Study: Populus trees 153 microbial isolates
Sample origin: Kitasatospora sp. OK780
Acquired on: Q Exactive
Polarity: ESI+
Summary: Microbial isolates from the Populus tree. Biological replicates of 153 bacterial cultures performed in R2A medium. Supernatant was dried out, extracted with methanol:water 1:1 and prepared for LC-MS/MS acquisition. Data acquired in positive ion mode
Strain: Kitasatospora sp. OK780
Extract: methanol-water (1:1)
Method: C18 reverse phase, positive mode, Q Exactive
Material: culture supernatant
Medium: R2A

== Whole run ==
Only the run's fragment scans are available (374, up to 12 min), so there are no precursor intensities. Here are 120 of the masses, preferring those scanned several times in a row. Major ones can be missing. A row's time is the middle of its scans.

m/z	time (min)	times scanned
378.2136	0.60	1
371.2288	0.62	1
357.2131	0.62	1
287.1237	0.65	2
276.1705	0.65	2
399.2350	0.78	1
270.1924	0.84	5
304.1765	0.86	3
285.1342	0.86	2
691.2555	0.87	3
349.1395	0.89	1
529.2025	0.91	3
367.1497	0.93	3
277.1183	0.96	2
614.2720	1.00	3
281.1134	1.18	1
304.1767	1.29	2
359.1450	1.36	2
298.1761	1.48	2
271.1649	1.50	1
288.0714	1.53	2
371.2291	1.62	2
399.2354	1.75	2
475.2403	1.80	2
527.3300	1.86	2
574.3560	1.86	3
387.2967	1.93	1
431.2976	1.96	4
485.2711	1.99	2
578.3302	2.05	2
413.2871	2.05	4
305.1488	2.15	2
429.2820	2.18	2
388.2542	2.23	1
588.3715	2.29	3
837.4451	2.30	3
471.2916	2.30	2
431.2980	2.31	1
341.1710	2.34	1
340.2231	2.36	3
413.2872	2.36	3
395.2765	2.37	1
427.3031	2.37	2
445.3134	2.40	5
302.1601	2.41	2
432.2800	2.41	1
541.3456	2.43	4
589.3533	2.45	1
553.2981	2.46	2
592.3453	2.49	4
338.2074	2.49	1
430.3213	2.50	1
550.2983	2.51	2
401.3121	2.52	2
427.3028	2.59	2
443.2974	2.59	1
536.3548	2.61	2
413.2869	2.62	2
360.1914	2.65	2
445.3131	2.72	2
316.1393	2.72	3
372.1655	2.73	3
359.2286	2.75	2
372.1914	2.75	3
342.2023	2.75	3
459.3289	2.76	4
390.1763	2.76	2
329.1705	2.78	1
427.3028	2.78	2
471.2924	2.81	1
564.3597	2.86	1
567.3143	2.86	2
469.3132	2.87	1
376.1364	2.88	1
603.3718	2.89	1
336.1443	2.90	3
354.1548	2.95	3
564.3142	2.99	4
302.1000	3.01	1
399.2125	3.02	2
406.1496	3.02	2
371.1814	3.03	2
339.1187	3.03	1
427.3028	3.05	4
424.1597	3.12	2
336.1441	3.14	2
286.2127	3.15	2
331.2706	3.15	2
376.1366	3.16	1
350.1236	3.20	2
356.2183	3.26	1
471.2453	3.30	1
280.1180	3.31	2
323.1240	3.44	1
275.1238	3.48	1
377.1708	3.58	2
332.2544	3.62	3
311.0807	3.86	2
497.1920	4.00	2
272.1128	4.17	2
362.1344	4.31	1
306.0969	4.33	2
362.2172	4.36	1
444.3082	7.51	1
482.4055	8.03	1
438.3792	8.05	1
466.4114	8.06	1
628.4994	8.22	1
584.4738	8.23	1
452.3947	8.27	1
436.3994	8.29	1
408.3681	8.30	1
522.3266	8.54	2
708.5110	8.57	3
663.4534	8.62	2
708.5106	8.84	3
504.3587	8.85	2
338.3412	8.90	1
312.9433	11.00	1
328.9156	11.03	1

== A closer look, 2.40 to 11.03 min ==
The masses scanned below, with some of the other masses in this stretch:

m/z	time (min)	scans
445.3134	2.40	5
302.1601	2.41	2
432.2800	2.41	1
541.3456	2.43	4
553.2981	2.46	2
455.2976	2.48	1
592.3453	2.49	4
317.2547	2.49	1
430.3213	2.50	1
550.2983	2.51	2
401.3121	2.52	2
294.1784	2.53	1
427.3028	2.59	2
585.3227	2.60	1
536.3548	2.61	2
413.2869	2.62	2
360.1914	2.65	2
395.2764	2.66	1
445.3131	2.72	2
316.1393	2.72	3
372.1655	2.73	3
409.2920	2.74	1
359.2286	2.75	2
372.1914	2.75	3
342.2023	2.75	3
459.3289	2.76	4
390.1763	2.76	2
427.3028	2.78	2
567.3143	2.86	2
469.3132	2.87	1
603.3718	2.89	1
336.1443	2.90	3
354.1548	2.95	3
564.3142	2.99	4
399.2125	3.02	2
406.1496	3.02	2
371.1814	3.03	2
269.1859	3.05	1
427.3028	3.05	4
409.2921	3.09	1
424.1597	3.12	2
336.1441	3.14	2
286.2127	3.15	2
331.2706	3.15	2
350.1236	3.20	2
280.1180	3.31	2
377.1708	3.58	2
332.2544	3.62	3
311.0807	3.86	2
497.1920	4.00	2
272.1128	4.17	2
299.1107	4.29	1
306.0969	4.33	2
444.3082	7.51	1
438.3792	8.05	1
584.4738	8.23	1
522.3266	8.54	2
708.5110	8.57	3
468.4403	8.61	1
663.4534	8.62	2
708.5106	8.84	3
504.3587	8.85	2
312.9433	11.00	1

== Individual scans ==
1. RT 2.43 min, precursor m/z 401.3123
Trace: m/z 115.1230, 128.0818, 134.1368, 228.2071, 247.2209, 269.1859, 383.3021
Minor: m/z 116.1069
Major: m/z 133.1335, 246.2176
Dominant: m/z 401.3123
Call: Ion C20H41N4O4+, likely [M+H]+ of C20H40N4O4; structure open. Likely class: Carboxylic acids and derivatives.
Peak formulas, by exact mass:
- 115.1230 = C6H15N2+
- 116.1069 = C6H14NO+
- 128.0818 = C5H10N3O+
- 133.1335 = C6H17N2O+
- 228.2071 = C12H26N3O+
- 246.2176 = C12H28N3O2+
- 269.1859 = C14H25N2O3+
- 383.3021 = C20H39N4O3+ (loss of H2O)
- 401.3123 = precursor

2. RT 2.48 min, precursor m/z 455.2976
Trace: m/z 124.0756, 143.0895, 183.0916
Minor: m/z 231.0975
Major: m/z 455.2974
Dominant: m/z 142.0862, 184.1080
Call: Low-mass fragments fit 142.0862 C7H12NO2+, 124.0756 C7H10NO+. Formula: undetermined. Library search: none.

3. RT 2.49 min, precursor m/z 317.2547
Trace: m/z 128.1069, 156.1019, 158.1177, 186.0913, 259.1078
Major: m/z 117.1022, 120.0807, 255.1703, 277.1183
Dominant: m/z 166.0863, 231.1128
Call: Low-mass fragments fit 158.1177 C8H16NO2+, 156.1019 C8H14NO2+, 128.1069 C7H14NO+, 117.1022 C5H13N2O+. Formula: undetermined. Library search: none.

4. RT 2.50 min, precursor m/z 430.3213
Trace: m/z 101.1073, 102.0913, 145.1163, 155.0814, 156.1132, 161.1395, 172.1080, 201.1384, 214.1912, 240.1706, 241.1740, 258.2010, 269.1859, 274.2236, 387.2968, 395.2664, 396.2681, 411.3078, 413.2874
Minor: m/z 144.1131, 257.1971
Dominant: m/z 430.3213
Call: Low-mass fragments fit 172.1080 C7H14N3O2+, 161.1395 C6H17N4O+, 156.1132 C7H14N3O+, 155.0814 C7H11N2O2+, 144.1131 C6H14N3O+, 102.0913 C5H12NO+, 101.1073 C5H13N2+. Formula: undetermined. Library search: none.

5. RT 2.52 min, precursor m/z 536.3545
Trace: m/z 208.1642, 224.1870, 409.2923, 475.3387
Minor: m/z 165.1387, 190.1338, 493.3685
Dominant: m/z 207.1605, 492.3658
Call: Losses from the precursor: CO2 to 492.3658. Low-mass fragments fit 165.1387 C10H17N2+. Formula: undetermined. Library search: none.

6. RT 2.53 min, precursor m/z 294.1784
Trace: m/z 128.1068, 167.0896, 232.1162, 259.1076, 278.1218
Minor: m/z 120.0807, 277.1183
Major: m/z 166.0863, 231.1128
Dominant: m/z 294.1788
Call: The ion is C13H25N3NaO3+. Another ion of the same compound would help confirm this.

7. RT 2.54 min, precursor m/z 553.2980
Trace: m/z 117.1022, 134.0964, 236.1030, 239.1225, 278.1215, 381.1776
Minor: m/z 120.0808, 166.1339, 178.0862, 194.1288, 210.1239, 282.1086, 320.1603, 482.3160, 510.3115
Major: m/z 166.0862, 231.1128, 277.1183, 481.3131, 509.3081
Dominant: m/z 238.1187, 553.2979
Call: Losses from the precursor: CO2 to 509.3081. Low-mass fragments fit 166.1339 C9H16N3+, 134.0964 C9H12N+, 120.0808 C8H10N+, 117.1022 C5H13N2O+. Candidate ion formulas, none certain: C25H41N6O8+ 0.37. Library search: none.

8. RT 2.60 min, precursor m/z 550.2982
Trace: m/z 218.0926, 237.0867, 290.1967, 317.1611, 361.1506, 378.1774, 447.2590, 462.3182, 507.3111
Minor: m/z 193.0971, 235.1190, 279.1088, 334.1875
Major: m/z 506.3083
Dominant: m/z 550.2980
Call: Best ion formula, uncertain: C25H40N7O7+.
Peak formulas, by exact mass:
- 193.0971 = C10H13N2O2+
- 218.0926 = C11H12N3O2+
- 235.1190 = C11H15N4O2+
- 237.0867 = C11H13N2O4+
- 279.1088 = C12H15N4O4+
- 317.1611 = C16H21N4O3+
- 361.1506 = C17H21N4O5+
- 378.1774 = C17H24N5O5+
- 462.3182 = C23H40N7O3+ (loss of C2O4)
- 506.3083 = C24H40N7O5+ (loss of CO2)
- 550.2980 = precursor

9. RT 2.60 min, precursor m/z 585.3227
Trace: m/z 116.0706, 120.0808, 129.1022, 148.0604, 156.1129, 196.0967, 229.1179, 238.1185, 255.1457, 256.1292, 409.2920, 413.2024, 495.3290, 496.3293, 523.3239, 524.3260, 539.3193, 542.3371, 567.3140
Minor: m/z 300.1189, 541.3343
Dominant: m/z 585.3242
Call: Losses from the precursor: H2O to 567.3140, CO2 to 541.3343, C6H8O6 to 409.2920. Low-mass fragments fit 156.1129 C7H14N3O+, 129.1022 C6H13N2O+, 120.0808 C8H10N+, 116.0706 C5H10NO2+. Formula: undetermined. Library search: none.

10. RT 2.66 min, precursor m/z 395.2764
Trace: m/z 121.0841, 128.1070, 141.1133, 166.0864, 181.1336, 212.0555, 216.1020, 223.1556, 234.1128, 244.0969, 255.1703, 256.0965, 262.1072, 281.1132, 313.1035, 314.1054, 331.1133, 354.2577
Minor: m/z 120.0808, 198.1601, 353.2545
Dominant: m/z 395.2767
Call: Low-mass fragments fit 141.1133 C6H13N4+, 128.1070 C7H14NO+, 120.0808 C8H10N+. Candidate ion formulas, none certain: C19H35N6O3+ 0.12. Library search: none.

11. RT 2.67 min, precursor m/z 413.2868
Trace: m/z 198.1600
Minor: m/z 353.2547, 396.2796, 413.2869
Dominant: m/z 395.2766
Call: Leupeptin analogue LVR (or VLR), C19H36N6O4, [M+H]+, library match (level 2). SMILES C(N)(N)=NCCCC(C=O)NC(=O)C(NC(=O)C(CC(C)C)NC(C)=O)C(C)C Regioisomers cannot be ruled out by MS2. Class: Carboxylic acids and derivatives.
Peak formulas, by exact mass:
- 198.1600 = C10H20N3O+
- 353.2547 = C18H33N4O3+ (loss of CH4N2O)
- 395.2766 = C19H35N6O3+ (loss of H2O)
- 413.2869 = precursor

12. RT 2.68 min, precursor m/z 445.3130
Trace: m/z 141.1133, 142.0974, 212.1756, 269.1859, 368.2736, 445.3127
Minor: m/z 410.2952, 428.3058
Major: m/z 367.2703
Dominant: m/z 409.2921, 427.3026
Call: Best ion formula, uncertain: C20H41N6O5+. Another ion of the same compound would help confirm this.
Peak formulas, by exact mass:
- 141.1133 = C6H13N4+
- 142.0974 = C6H12N3O+
- 212.1756 = C11H22N3O+
- 269.1859 = C14H25N2O3+
- 367.2703 = C19H35N4O3+ (loss of CH6N2O2)
- 409.2921 = C20H37N6O3+ (loss of 2 H2O)
- 427.3026 = C20H39N6O4+ (loss of H2O)
- 445.3127 = precursor

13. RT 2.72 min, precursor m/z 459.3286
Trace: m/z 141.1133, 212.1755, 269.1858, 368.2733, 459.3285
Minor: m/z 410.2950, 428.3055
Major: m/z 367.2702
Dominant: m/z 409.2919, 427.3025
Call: Losses from the precursor: CH4O to 427.3025. Low-mass fragments fit 141.1133 C6H13N4+. Candidate ion formulas, none certain: C21H43N6O5+ 0.14. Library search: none.

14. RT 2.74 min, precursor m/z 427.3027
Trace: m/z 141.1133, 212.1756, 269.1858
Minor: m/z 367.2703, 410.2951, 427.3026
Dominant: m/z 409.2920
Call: C20H38N6O4, [M+H]+: leupeptin or an isomer (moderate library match). CC(=O)NC(CC(C)C)C(=O)NC(CC(C)C)C(=O)NC(C=O)CCCN=C(N)N. Class: Organic acids and derivatives > Carboxylic acids and derivatives.
Peak formulas, by exact mass:
- 141.1133 = C6H13N4+
- 212.1756 = C11H22N3O+
- 269.1858 = C14H25N2O3+
- 367.2703 = C19H35N4O3+ (loss of CH4N2O)
- 409.2920 = C20H37N6O3+ (loss of H2O)
- 427.3026 = precursor

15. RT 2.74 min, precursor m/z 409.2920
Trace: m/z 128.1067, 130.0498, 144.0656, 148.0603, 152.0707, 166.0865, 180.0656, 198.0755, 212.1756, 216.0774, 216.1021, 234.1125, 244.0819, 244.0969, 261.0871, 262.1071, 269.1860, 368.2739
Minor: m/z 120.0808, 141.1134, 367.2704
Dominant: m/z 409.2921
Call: Comes out with scan 14, and together they fit one molecule, C20H38N6O4, as [M+H]+ there and [M+H-H2O]+ here. The ion is then C20H37N6O3+.
Peak formulas, by exact mass:
- 120.0808 = C8H10N+
- 128.1067 = C7H14NO+
- 130.0498 = C5H8NO3+
- 141.1134 = C6H13N4+
- 144.0656 = C6H10NO3+
- 152.0707 = C8H10NO2+
- 166.0865 = C9H12NO2+
- 180.0656 = C9H10NO3+
- 198.0755 = C7H10N4O3+•
- 212.1756 = C11H22N3O+
- 216.0774 = C11H10N3O2+
- 216.1021 = C13H14NO2+
- 234.1125 = C13H16NO3+
- 269.1860 = C14H25N2O3+
- 367.2704 = C19H35N4O3+ (loss of CH2N2)
- 409.2921 = precursor
Possible structures for C20H38N6O4 [M+H-H2O]+ (probability):
- leupeptin, CC(=O)NC(CC(C)C)C(=O)NC(CC(C)C)C(=O)NC(C=O)CCCNC(=N)N 0.23
- other 0.77

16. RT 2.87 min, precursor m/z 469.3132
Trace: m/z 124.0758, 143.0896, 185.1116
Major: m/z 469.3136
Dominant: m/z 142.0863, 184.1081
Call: Best ion formula, uncertain: C22H41N6O5+. Another ion of the same compound would help confirm this.
Peak formulas, by exact mass:
- 124.0758 = C7H10NO+
- 142.0863 = C7H12NO2+
- 184.1081 = C8H14N3O2+
- 469.3136 = precursor

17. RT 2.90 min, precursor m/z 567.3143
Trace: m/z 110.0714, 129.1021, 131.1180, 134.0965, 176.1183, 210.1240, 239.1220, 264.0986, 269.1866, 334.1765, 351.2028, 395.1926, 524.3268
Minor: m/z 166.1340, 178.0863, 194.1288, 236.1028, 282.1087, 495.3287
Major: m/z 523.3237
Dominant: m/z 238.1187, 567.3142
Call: Best ion formula, uncertain: C26H43N6O8+. Another ion of the same compound would help confirm this.
Peak formulas, by exact mass:
- 110.0714 = C5H8N3+
- 129.1021 = C6H13N2O+
- 131.1180 = C6H15N2O+
- 134.0965 = C9H12N+
- 166.1340 = C9H16N3+
- 176.1183 = C10H14N3+
- 178.0863 = C10H12NO2+
- 194.1288 = C10H16N3O+
- 210.1240 = C10H16N3O2+
- 236.1028 = C11H14N3O3+
- 238.1187 = C11H16N3O3+
- 264.0986 = C12H14N3O4+
- 269.1866 = C14H25N2O3+
- 282.1087 = C12H16N3O5+
- 334.1765 = C17H24N3O4+
- 395.1926 = C18H27N4O6+
- 495.3287 = C24H43N6O5+ (loss of C2O3)
- 523.3237 = C25H43N6O6+ (loss of CO2)
- 567.3142 = precursor

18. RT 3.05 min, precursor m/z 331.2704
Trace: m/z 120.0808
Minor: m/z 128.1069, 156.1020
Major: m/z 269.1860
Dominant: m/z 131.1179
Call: Low-mass fragments fit 156.1020 C8H14NO2+, 131.1179 C6H15N2O+, 128.1069 C7H14NO+. Candidate ion formulas, none certain: C16H35N4O3+ 0.30. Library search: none.

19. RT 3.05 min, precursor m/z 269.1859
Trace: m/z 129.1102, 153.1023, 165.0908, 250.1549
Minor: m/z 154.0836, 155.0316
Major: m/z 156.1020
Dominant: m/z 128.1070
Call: Best ion formula, uncertain: C14H25N2O3+.
Peak formulas, by exact mass:
- 128.1070 = C7H14NO+
- 153.1023 = C8H13N2O+
- 156.1020 = C8H14NO2+
- 165.0908 = C10H13O2+

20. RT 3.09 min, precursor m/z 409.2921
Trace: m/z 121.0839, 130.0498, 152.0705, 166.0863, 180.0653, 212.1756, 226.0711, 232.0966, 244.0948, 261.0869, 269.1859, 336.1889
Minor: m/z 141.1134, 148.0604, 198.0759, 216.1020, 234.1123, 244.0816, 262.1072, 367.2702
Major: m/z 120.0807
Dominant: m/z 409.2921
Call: The ion is C20H37N6O3+. Likely class: Carboxylic acids and derivatives. This scan alone may not settle the call.
Peak formulas, by exact mass:
- 120.0807 = C8H10N+
- 130.0498 = C5H8NO3+
- 141.1134 = C6H13N4+
- 152.0705 = C8H10NO2+
- 166.0863 = C9H12NO2+
- 180.0653 = C9H10NO3+
- 212.1756 = C11H22N3O+
- 216.1020 = C13H14NO2+
- 234.1123 = C13H16NO3+
- 269.1859 = C14H25N2O3+
- 367.2702 = C19H35N4O3+ (loss of CH2N2)
- 409.2921 = precursor
Possible structures for C20H38N6O4 [M+H-H2O]+ (probability):
- leupeptin, CC(=O)NC(CC(C)C)C(=O)NC(CC(C)C)C(=O)NC(C=O)CCCNC(=N)N 0.23
- other 0.77

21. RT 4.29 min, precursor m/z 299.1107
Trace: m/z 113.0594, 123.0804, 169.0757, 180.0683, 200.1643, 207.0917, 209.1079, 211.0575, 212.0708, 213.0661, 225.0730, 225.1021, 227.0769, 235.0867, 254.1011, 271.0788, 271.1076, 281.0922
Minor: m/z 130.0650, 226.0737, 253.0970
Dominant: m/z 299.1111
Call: Best ion formula, uncertain: C12H20NaO7+.

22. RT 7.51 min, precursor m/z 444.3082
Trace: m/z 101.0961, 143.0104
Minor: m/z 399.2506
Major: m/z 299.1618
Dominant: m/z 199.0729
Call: Ion C20H47NO7P+, likely [M+NH4]+ of C20H43O7P; structure open.
Peak formulas, by exact mass:
- 101.0961 = C6H13O+
- 143.0104 = C2H8O5P+
- 199.0729 = C6H16O5P+
- 299.1618 = C12H28O6P+
- 399.2506 = C18H40O7P+ (loss of C2H7N)
Possible structures for C20H43O7P [M+NH4]+ (probability):
- CCCCCCOCCOP(=O)(OCCOCCCC)OCCOCCCC (in silico) 0.10
- other 0.90

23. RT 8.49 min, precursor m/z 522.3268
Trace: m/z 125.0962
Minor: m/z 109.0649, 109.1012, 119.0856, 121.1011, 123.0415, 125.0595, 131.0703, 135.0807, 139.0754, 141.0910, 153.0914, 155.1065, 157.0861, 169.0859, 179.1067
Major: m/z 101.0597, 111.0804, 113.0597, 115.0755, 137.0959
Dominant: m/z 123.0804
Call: Best ion formula, uncertain: C25H48NO10+.
Peak formulas, by exact mass:
- 101.0597 = C5H9O2+
- 109.0649 = C7H9O+
- 109.1012 = C8H13+
- 111.0804 = C7H11O+
- 113.0597 = C6H9O2+
- 115.0755 = C6H11O2+
- 119.0856 = C9H11+
- 121.1011 = C9H13+
- 123.0804 = C8H11O+
- 125.0595 = C7H9O2+
- 125.0962 = C8H13O+
- 131.0703 = C6H11O3+
- 135.0807 = C9H11O+
- 137.0959 = C9H13O+
- 139.0754 = C8H11O2+
- 141.0910 = C8H13O2+
- 153.0914 = C9H13O2+
- 155.1065 = C9H15O2+
- 157.0861 = C8H13O3+
- 169.0859 = C9H13O3+
- 179.1067 = C11H15O2+

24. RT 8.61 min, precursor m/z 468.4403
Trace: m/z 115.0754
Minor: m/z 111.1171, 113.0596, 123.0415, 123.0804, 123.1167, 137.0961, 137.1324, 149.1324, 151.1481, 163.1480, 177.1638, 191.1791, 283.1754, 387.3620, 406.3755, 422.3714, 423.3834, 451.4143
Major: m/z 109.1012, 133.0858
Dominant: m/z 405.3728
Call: Ion C29H58NO3+, likely [M+NH4]+ of C29H54O3; structure open.
Peak formulas, by exact mass:
- 109.1012 = C8H13+
- 111.1171 = C8H15+
- 113.0596 = C6H9O2+
- 115.0754 = C6H11O2+
- 123.0804 = C8H11O+
- 123.1167 = C9H15+
- 137.0961 = C9H13O+
- 137.1324 = C10H17+
- 149.1324 = C11H17+
- 151.1481 = C11H19+
- 163.1480 = C12H19+
- 177.1638 = C13H21+
- 191.1791 = C14H23+
- 387.3620 = C27H47O+
- 405.3728 = C27H49O2+
- 423.3834 = C27H51O3+ (loss of C2H7N)
- 451.4143 = C29H55O3+ (loss of NH3)

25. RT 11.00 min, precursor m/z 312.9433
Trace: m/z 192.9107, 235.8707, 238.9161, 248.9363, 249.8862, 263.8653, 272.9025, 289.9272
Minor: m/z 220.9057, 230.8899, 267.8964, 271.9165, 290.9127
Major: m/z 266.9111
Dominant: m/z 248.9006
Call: Likely inorganic or metal-containing ion.

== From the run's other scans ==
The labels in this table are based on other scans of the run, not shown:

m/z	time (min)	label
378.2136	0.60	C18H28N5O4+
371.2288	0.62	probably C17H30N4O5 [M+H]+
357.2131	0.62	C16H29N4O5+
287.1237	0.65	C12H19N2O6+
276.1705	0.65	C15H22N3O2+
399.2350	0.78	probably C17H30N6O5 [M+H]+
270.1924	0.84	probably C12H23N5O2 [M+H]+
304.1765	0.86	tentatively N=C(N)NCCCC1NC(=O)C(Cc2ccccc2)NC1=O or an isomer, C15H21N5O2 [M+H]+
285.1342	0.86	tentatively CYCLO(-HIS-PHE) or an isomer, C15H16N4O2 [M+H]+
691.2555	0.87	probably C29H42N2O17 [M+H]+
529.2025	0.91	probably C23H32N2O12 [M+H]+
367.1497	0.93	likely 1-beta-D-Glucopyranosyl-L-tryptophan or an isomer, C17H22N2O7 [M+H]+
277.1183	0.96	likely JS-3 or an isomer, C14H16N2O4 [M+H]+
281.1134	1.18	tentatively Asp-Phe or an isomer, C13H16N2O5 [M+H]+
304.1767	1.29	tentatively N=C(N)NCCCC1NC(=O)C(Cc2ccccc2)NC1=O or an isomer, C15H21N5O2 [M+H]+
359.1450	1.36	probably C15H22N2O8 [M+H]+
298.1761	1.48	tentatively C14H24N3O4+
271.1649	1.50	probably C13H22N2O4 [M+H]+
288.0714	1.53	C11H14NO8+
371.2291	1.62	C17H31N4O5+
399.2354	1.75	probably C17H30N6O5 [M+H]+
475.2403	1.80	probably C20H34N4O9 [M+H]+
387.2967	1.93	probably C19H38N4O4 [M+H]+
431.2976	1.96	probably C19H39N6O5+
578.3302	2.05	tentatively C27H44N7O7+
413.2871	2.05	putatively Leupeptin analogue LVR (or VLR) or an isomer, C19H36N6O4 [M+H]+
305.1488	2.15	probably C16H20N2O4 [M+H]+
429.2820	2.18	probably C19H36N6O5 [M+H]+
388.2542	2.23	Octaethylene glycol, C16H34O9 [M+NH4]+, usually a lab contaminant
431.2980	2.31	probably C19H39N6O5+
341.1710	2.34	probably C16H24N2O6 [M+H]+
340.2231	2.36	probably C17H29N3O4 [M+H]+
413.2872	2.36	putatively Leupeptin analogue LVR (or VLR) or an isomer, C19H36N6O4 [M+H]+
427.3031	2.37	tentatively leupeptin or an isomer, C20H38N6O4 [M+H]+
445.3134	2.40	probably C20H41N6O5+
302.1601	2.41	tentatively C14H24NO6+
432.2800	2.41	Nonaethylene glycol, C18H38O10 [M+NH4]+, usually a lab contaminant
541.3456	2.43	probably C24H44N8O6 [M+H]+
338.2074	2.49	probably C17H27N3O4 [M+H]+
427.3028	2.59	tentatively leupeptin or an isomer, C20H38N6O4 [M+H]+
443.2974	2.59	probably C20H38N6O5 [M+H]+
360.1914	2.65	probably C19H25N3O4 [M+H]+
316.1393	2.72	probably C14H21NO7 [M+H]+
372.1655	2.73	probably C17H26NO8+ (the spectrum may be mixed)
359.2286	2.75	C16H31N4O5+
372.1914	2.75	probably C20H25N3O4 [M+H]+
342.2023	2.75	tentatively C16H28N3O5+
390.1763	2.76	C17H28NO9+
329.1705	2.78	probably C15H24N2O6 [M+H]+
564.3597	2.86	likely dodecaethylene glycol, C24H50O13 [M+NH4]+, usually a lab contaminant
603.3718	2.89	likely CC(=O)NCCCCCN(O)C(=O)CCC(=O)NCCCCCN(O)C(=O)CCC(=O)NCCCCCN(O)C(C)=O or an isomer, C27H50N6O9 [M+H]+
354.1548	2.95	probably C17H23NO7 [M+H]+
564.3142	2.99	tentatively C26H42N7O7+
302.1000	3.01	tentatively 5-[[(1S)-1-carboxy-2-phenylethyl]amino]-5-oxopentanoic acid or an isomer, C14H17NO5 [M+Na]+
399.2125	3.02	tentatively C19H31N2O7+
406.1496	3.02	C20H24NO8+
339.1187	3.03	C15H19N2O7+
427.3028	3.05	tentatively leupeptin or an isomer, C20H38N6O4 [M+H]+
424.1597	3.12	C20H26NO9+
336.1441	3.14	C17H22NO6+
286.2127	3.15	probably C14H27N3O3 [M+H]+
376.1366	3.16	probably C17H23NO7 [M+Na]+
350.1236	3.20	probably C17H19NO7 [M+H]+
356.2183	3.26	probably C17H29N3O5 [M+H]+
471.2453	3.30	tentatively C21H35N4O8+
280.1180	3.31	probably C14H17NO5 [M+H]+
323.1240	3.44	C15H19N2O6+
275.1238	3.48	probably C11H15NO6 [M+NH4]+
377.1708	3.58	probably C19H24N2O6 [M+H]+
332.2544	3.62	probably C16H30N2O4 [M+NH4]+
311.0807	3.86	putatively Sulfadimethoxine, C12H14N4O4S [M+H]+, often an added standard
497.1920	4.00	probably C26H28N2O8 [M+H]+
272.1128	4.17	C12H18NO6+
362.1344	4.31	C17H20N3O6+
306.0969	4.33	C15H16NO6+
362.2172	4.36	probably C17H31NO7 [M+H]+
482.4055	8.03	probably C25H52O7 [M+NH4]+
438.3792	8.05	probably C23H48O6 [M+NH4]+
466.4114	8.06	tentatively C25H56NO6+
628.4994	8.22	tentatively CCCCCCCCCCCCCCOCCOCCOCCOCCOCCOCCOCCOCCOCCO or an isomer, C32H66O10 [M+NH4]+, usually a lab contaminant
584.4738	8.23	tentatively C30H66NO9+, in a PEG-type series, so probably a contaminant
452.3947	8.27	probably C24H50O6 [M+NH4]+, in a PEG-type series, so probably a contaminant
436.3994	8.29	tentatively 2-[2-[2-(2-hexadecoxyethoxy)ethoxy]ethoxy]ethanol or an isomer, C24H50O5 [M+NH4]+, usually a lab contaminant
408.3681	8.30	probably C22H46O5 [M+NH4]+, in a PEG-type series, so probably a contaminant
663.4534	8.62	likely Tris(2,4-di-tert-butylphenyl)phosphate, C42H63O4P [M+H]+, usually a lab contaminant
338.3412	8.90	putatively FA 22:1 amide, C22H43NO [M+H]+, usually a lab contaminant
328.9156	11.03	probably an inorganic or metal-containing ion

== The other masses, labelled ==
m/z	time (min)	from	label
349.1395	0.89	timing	probably [M+H-H2O]+ of the molecule that gives 367.1497 (likely 1-beta-D-Glucopyranosyl-L-tryptophan or an isomer)
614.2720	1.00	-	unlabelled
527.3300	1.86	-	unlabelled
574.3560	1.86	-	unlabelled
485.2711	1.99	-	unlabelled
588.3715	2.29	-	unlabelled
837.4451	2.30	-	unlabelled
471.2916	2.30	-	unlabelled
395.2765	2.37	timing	probably [M+H-H2O]+ of the molecule that gives 413.2872 (putatively Leupeptin analogue LVR (or VLR) or an isomer)
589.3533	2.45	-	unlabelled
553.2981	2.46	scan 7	unlabelled
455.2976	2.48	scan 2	unlabelled
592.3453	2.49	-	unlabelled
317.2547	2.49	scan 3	unlabelled
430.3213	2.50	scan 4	unlabelled
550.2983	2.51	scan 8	tentatively C25H40N7O7+
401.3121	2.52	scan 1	probably C20H40N4O4 [M+H]+
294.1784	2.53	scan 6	probably C13H25N3NaO3+
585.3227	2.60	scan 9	unlabelled
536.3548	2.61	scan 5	unlabelled
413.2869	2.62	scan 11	putatively Leupeptin analogue LVR (or VLR) or an isomer, C19H36N6O4 [M+H]+
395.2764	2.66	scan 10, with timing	probably [M+H-H2O]+ of the molecule that gives 413.2869 (putatively Leupeptin analogue LVR (or VLR) or an isomer)
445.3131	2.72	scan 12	tentatively C20H41N6O5+
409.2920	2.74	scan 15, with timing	probably [M+H-H2O]+ of the molecule that gives 427.3028 (tentatively leupeptin or an isomer)
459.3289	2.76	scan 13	unlabelled
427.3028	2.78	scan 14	tentatively leupeptin or an isomer, C20H38N6O4 [M+H]+
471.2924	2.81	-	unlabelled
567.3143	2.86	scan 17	tentatively C26H43N6O8+
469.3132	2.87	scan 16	tentatively C22H41N6O5+
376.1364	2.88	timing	probably [M+Na]+ of the molecule that gives 354.1548 (C17H23NO7)
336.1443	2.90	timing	probably [M+H-H2O]+ of the molecule that gives 354.1548 (C17H23NO7)
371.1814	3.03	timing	probably [M+NH4]+ of the molecule that gives 354.1548 (C17H23NO7)
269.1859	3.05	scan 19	tentatively C14H25N2O3+
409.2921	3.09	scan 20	probably C20H37N6O3+
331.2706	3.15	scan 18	unlabelled
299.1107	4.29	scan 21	tentatively C12H20NaO7+
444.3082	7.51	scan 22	probably C20H43O7P [M+NH4]+
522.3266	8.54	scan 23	tentatively C25H48NO10+
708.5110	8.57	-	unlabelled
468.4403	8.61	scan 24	probably C29H54O3 [M+NH4]+
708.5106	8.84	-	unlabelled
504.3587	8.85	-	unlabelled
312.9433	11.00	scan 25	probably an inorganic or metal-containing ion

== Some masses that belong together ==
- At 0.93 min, 2 masses probably come from one molecule, likely 1-beta-D-Glucopyranosyl-L-tryptophan or an isomer (C17H22N2O7): 367.1497 [M+H]+ and 349.1395 [M+H-H2O]+.
- At 2.36 min, 2 masses probably come from one molecule, putatively Leupeptin analogue LVR (or VLR) or an isomer (C19H36N6O4): 413.2872 [M+H]+ and 395.2765 [M+H-H2O]+.
- At 2.62 min, 2 masses probably come from one molecule, putatively Leupeptin analogue LVR (or VLR) or an isomer (C19H36N6O4): 413.2869 [M+H]+ and 395.2764 [M+H-H2O]+.
- At 2.78 min, 2 masses probably come from one molecule, tentatively leupeptin or an isomer (C20H38N6O4): 427.3028 [M+H]+ and 409.2920 [M+H-H2O]+.
- At 2.95 min, 4 masses probably come from one molecule, C17H23NO7: 354.1548 [M+H]+, 376.1364 [M+Na]+, 371.1814 [M+NH4]+ and 336.1443 [M+H-H2O]+.